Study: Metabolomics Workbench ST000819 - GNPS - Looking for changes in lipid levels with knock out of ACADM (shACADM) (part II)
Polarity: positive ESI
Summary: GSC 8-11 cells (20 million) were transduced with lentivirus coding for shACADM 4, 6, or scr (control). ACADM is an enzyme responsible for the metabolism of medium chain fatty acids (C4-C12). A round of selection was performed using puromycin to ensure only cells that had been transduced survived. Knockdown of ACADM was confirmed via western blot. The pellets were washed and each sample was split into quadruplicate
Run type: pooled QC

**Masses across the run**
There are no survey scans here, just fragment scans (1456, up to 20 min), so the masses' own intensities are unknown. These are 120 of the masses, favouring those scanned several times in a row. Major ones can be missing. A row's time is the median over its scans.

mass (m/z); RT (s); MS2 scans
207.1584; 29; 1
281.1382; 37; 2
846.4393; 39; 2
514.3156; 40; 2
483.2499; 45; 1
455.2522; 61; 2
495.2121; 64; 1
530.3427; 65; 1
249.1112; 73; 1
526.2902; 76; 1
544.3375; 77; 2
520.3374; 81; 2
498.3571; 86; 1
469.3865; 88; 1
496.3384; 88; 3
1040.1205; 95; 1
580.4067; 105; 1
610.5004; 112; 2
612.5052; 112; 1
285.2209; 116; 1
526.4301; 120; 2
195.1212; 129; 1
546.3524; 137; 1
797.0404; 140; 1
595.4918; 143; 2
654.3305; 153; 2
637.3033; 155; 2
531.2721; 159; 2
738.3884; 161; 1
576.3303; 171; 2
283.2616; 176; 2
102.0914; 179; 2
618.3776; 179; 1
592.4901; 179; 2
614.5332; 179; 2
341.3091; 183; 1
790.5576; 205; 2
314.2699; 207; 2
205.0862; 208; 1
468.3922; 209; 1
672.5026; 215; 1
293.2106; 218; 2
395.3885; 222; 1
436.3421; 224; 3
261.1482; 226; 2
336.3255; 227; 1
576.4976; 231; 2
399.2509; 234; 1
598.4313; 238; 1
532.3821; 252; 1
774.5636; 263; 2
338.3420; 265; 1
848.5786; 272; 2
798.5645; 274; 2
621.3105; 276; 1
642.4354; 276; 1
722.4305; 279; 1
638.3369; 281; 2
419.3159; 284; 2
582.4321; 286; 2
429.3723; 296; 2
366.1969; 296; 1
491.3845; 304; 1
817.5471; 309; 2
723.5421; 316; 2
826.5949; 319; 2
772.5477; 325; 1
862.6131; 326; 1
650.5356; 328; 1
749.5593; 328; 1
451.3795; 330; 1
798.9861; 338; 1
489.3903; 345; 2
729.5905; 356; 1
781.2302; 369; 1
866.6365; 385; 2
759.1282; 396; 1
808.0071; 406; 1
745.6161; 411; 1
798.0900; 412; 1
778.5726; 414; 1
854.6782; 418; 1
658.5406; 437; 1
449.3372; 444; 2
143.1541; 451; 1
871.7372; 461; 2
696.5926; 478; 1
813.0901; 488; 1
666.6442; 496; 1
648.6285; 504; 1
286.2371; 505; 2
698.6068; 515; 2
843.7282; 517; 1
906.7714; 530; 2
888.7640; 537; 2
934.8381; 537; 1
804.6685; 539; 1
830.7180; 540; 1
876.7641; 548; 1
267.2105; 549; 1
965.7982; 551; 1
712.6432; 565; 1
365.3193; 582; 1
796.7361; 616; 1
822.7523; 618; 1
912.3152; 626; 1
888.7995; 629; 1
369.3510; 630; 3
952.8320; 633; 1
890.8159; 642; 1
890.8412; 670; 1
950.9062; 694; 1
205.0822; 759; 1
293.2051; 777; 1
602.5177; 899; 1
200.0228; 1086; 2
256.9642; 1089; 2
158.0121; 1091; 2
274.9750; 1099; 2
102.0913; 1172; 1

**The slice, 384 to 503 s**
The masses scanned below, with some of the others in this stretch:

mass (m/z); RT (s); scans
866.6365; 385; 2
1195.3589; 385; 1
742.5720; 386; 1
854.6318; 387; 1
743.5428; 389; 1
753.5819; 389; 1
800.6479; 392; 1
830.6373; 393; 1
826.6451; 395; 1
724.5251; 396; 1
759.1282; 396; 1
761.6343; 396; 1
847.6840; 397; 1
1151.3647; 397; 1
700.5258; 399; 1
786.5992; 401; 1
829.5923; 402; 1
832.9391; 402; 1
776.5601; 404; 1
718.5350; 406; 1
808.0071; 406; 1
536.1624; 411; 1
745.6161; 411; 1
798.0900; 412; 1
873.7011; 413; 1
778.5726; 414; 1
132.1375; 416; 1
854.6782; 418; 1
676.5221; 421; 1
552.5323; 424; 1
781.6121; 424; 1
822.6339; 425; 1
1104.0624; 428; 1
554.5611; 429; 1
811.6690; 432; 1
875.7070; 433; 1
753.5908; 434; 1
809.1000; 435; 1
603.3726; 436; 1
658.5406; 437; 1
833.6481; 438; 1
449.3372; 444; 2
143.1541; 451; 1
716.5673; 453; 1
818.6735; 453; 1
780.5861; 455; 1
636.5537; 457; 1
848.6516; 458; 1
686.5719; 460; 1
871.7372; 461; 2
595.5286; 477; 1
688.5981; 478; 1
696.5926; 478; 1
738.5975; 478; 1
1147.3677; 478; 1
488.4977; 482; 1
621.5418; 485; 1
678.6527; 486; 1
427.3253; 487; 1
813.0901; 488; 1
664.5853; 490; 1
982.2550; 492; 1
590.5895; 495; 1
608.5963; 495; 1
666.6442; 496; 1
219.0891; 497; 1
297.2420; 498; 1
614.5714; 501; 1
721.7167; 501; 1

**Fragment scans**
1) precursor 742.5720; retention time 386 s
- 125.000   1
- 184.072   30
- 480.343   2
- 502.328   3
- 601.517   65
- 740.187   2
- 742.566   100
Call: Ranked ion formulas (unconfirmed): C42H81NO7P+ 0.65. The first would be C42H80NO7P as [M+H]+. Under C42H81NO7P+: assigned product ions: 601.517 C39H69O4+, 502.328 C26H49NO6P+, 184.072 C5H15NO4P+. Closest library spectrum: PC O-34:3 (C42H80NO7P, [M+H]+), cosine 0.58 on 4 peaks; too weak to name it.

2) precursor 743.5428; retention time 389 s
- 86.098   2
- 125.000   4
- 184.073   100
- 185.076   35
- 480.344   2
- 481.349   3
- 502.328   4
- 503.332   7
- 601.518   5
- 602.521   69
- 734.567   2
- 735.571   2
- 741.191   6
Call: Best ion formula, uncertain: C41H77NO8P+. (p = 0.86) Likely class: Glycerophospholipids. What was isolated is the M+1 isotope of that ion.

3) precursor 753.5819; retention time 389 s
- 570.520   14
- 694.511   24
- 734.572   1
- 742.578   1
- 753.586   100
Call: Probably SM 36:1;O2, C41H83N2O6P, as [M+Na]+. (p = 0.82).
Peak formulas, by exact mass:
  694.511 C38H74NNaO6P+ (C3H9N lost)
  753.586 C41H83N2NaO6P+ (precursor)

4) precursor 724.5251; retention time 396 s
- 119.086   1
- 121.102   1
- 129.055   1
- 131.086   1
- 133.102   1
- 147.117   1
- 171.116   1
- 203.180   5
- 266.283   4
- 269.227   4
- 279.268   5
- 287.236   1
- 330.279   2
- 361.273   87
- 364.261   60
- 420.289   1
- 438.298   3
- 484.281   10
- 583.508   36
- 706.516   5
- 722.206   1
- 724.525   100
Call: Tentatively the lipid PE O-36:5 (C41H74NO7P, [M+H]+). (p = 0.59).
Peak formulas, by exact mass:
  203.180 C15H23+
  266.283 C18H36N+
  269.227 C20H29+
  279.268 C19H35O+
  361.273 C23H37O3+
  364.261 C18H39NO4P+
  484.281 C25H43NO6P+
  583.508 C39H67O3+
  706.516 C41H73NO6P+ (H2O lost)
  724.525 C41H75NO7P+ (precursor)

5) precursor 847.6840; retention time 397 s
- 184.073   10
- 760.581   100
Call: Probably PC 39:1, C47H92NO8P, as [M+NH4]+. This scan alone may not settle the call. (p = 0.76).
Peak formulas, by exact mass:
  184.073 C5H15NO4P+
  760.581 C42H83NO8P+ (C5H13N lost)

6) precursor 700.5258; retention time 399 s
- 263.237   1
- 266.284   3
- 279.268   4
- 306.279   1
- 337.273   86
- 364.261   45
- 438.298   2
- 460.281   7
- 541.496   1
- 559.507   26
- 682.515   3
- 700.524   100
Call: Tentatively the lipid PE O-34:3 (C39H74NO7P, [M+H]+). (p = 0.58).
Peak formulas, by exact mass:
  279.268 C19H35O+
  337.273 C21H37O3+
  364.261 C18H39NO4P+
  460.281 C23H43NO6P+
  559.507 C37H67O3+
  700.524 C39H75NO7P+ (precursor)

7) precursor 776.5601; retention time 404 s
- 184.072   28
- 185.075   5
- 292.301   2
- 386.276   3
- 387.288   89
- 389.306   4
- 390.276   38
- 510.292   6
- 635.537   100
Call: The ion is C45H79NO7P+. (p = 0.99).
Peak formulas, by exact mass:
  387.288 C25H39O3+
  389.306 C25H41O3+
  390.276 C20H41NO4P+

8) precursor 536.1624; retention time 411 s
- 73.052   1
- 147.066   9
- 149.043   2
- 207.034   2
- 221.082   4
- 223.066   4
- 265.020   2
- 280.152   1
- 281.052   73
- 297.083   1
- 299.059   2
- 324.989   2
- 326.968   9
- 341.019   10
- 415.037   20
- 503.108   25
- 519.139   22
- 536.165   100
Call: Likely siloxane background ion. (p = 0.95)

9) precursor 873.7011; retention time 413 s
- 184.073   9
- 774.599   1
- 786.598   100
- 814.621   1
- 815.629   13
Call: Likely formula C49H94NO8P ([M+NH4]+, ion C49H98N2O8P+). (p = 0.86). Likely class: Glycerophospholipids.
Peak formulas, by exact mass:
  184.073 C5H15NO4P+
  786.598 C44H85NO8P+ (C5H13N lost)
  815.629 C45H88N2O8P+ (C4H10 lost)

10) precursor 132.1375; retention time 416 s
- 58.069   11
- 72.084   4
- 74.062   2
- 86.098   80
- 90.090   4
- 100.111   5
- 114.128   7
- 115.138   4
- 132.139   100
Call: The ion is C7H18NO+. This scan alone may not settle the call.

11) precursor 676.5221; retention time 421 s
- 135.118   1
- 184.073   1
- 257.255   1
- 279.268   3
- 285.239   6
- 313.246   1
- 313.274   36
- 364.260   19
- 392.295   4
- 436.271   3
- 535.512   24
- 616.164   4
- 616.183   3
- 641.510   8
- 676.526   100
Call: Tentatively the lipid PE O-32:1 (C37H74NO7P, [M+H]+). (p = 0.60).
Peak formulas, by exact mass:
  279.268 C19H35O+
  313.274 C19H37O3+
  364.260 C18H39NO4P+
  392.295 C20H43NO4P+
  535.512 C35H67O3+
  676.526 C37H75NO7P+ (precursor)

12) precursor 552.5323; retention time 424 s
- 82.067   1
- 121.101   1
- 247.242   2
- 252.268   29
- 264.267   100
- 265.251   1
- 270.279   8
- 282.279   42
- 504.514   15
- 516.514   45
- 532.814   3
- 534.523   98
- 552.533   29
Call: The fragments point to ceramide: Cer 18:1;O2/17:0, C35H69NO3, [M+H]+.
Peak formulas, by exact mass:
  252.268 C17H34N+
  264.267 C18H34N+
  270.279 C17H36NO+
  282.279 C18H36NO+
  504.514 C34H66NO+ (CH4O2 lost)
  516.514 C35H66NO+ (2 H2O lost)
  534.523 C35H68NO2+ (H2O lost)
  552.533 C35H70NO3+ (precursor)

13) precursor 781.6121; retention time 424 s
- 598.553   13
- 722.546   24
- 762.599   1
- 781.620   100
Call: Tentatively the lipid SM 38:1;O2 (C43H87N2O6P, [M+Na]+). (p = 0.68).
Peak formulas, by exact mass:
  722.546 C40H78NNaO6P+ (C3H9N lost)
  781.620 C43H87N2NaO6P+ (precursor)

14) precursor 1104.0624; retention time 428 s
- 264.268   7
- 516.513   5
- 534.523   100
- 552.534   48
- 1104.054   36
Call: Appears at about the same time as scan 12, and together they fit one molecule, C35H69NO3, as [M+H]+ there and [2M+H]+ here. So this ion is probably C70H139N2O6+.

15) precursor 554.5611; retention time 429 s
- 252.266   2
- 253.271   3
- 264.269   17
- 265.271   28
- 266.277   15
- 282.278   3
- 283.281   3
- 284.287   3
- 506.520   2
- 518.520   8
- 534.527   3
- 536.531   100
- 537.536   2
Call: Best ion formula, uncertain: C34H72N3O2+. This ion alone may not settle the call. (p = 0.67).
Peak formulas, by exact mass:
  264.269 C18H34N+

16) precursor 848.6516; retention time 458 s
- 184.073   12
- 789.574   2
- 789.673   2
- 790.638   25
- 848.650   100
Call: Best ion formula, uncertain: C50H91NO7P+. The call may need more than this one scan.

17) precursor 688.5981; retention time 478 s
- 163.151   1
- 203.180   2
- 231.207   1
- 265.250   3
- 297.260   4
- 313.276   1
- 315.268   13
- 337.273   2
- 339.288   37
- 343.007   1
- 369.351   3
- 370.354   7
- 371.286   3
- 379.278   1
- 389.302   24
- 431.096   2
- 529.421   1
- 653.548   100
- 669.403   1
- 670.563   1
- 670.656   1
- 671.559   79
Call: Ranked ion formulas (unconfirmed): C42H78N3O4+ 0.09. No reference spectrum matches.

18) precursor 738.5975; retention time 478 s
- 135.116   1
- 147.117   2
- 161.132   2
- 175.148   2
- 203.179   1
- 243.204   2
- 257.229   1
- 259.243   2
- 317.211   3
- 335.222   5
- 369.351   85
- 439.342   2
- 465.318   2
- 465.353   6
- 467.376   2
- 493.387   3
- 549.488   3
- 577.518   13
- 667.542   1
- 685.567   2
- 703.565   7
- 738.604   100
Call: [M+NH4]+ of C47H76O5; a weak lead is CCCCCC(O)C=CC1C(O)CC(=O)C1CC=CCCCC(=O)OC1CCC2(C)C(=CCC3C2CCC2(C)C(C(C)CCCC(C)C)CCC32)C1 or something close to it. (p = 0.51).
Peak formulas, by exact mass:
  335.222 C20H31O4+
  369.351 C27H45+
  577.518 C37H69O4+
  703.565 C47H75O4+ (H2O + NH3 lost)
  738.604 C47H80NO5+ (precursor)
Possible structures for C47H76O5 [M+NH4]+ (probability):
  CCCCCC(O)C=CC1C(O)CC(=O)C1CC=CCCCC(=O)OC1CCC2(C)C(=CCC3C2CCC2(C)C(C(C)CCCC(C)C)CCC32)C1, p=30%
  not listed, p=70%

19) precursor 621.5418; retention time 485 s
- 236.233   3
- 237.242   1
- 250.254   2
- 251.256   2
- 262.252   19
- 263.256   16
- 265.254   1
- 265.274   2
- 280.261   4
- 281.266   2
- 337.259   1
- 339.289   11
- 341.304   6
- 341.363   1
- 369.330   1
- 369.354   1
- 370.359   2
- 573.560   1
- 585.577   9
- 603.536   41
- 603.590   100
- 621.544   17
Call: Best ion formula, uncertain: C39H73O5+. Some main peaks are unassigned, so the spectrum may be mixed.

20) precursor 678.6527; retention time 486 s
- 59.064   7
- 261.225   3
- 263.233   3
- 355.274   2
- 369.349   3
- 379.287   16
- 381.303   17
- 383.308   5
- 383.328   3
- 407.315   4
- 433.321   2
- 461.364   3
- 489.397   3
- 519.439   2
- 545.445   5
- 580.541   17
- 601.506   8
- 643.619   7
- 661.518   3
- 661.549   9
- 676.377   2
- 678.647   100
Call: Precursor loses H2O + NH3 to 643.619. No formula scored well. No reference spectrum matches.

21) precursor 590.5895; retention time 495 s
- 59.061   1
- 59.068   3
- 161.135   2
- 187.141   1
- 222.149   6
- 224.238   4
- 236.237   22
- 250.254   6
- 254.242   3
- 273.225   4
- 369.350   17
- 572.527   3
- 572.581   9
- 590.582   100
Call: Precursor loses H2O to 572.581. Small ions: 59.061 C2H7N2+. No formula scored well. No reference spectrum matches.

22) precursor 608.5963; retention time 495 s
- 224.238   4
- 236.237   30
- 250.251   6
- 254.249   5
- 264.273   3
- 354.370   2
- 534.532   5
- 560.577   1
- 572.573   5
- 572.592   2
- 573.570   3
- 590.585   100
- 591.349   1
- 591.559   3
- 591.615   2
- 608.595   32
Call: Tentatively the lipid Cer 39:1;O2 (C39H77NO3, [M+H]+). (p = 0.62).
Peak formulas, by exact mass:
  224.238 C15H30N+
  236.237 C16H30N+
  254.249 C16H32NO+
  590.585 C39H76NO2+ (H2O lost)
  608.595 C39H78NO3+ (precursor)

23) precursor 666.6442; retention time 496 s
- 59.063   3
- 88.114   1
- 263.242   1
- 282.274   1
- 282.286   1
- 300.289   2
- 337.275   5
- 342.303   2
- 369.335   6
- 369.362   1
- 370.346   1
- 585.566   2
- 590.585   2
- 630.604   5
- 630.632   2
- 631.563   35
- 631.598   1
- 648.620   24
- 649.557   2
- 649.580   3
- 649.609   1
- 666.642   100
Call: Likely inorganic or metal-containing ion. This scan alone may not settle the call. (p = 0.76)

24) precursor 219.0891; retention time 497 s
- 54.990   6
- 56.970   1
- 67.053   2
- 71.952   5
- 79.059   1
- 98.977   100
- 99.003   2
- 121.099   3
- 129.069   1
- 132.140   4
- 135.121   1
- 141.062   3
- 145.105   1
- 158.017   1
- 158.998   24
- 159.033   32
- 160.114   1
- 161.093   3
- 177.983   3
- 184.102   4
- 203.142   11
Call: Likely metal adduct ion. (p = 0.71)

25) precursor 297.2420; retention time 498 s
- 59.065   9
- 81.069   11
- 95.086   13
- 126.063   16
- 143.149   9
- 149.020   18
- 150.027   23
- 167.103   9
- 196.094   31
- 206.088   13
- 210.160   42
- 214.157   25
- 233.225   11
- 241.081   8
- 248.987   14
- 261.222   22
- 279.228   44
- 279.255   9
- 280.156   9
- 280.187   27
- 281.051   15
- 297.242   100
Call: The ion is C18H33O3+.

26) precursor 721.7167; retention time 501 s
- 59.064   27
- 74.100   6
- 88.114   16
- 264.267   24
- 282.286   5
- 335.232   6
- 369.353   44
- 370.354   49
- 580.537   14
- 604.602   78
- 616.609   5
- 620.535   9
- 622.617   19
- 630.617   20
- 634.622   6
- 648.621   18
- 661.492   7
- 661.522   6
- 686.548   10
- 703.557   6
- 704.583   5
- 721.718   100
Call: Ranked ion formulas (unconfirmed): C46H93N2O3+ 0.21. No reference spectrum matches.

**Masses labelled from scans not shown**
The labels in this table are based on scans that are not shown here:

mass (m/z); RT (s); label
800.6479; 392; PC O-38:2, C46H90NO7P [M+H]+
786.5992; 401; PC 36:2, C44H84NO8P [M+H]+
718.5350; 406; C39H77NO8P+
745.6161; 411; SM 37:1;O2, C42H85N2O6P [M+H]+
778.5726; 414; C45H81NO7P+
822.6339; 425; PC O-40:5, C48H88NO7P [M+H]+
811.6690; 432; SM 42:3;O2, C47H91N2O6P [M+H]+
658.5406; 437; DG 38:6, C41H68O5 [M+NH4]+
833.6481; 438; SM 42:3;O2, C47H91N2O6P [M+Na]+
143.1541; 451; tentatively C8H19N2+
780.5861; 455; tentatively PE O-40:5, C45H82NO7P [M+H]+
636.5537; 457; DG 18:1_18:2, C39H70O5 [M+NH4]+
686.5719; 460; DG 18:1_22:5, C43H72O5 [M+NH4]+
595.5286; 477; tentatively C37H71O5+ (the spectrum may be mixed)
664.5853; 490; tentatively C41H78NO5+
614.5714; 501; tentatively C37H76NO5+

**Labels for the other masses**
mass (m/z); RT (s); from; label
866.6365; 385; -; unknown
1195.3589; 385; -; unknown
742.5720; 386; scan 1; unknown
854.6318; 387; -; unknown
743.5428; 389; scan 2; perhaps an isotope peak of C41H77NO8P+
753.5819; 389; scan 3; likely SM 36:1;O2, C41H83N2O6P [M+Na]+
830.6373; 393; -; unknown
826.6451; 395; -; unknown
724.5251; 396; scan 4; tentatively PE O-36:5, C41H74NO7P [M+H]+
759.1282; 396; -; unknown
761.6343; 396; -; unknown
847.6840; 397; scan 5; likely PC 39:1, C47H92NO8P [M+NH4]+
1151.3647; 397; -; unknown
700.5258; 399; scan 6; tentatively PE O-34:3, C39H74NO7P [M+H]+
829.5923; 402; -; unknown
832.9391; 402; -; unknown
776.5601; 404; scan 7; C45H79NO7P+
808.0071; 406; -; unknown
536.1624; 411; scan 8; probably a siloxane background ion
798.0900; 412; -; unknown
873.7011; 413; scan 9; probably C49H94NO8P [M+NH4]+
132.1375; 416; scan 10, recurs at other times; probably C7H18NO+ (perhaps background, or a peak's tail)
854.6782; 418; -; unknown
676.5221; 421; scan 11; tentatively PE O-32:1, C37H74NO7P [M+H]+
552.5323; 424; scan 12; Cer 18:1;O2/17:0, C35H69NO3 [M+H]+
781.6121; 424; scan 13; tentatively SM 38:1;O2, C43H87N2O6P [M+Na]+
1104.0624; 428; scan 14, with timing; probably [2M+H]+ of the molecule that gives 552.5323 (Cer 18:1;O2/17:0)
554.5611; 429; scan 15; tentatively C34H72N3O2+
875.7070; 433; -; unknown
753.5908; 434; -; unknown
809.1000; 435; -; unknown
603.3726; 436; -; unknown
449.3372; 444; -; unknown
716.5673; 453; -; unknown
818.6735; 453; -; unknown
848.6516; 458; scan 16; tentatively C50H91NO7P+
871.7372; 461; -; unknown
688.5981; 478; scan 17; unknown
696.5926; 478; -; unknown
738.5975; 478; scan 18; tentatively CCCCCC(O)C=CC1C(O)CC(=O)C1CC=CCCCC(=O)OC1CCC2(C)C(=CCC3C2CCC2(C)C(C(C)CCCC(C)C)CCC32)C1 or an isomer, C47H76O5 [M+NH4]+
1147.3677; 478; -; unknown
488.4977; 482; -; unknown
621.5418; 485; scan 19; tentatively C39H73O5+ (the spectrum may be mixed)
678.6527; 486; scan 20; unknown
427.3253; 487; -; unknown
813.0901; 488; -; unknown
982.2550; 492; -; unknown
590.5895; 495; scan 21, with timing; probably [M+H-H2O]+ of the molecule that gives 608.5963 (tentatively Cer 39:1;O2)
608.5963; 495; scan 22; tentatively Cer 39:1;O2, C39H77NO3 [M+H]+
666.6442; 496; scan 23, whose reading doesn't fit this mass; unknown
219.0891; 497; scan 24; probably a metal adduct ion
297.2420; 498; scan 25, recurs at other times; probably C18H33O3+ (perhaps background, or a peak's tail)
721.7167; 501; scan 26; unknown

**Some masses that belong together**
- At 424 s, 2 masses probably come from one molecule, Cer 18:1;O2/17:0 (C35H69NO3): 552.5323 [M+H]+ and 1104.0624 [2M+H]+.
- At 495 s, 2 masses probably come from one molecule, tentatively Cer 39:1;O2 (C39H77NO3): 608.5963 [M+H]+ and 590.5895 [M+H-H2O]+.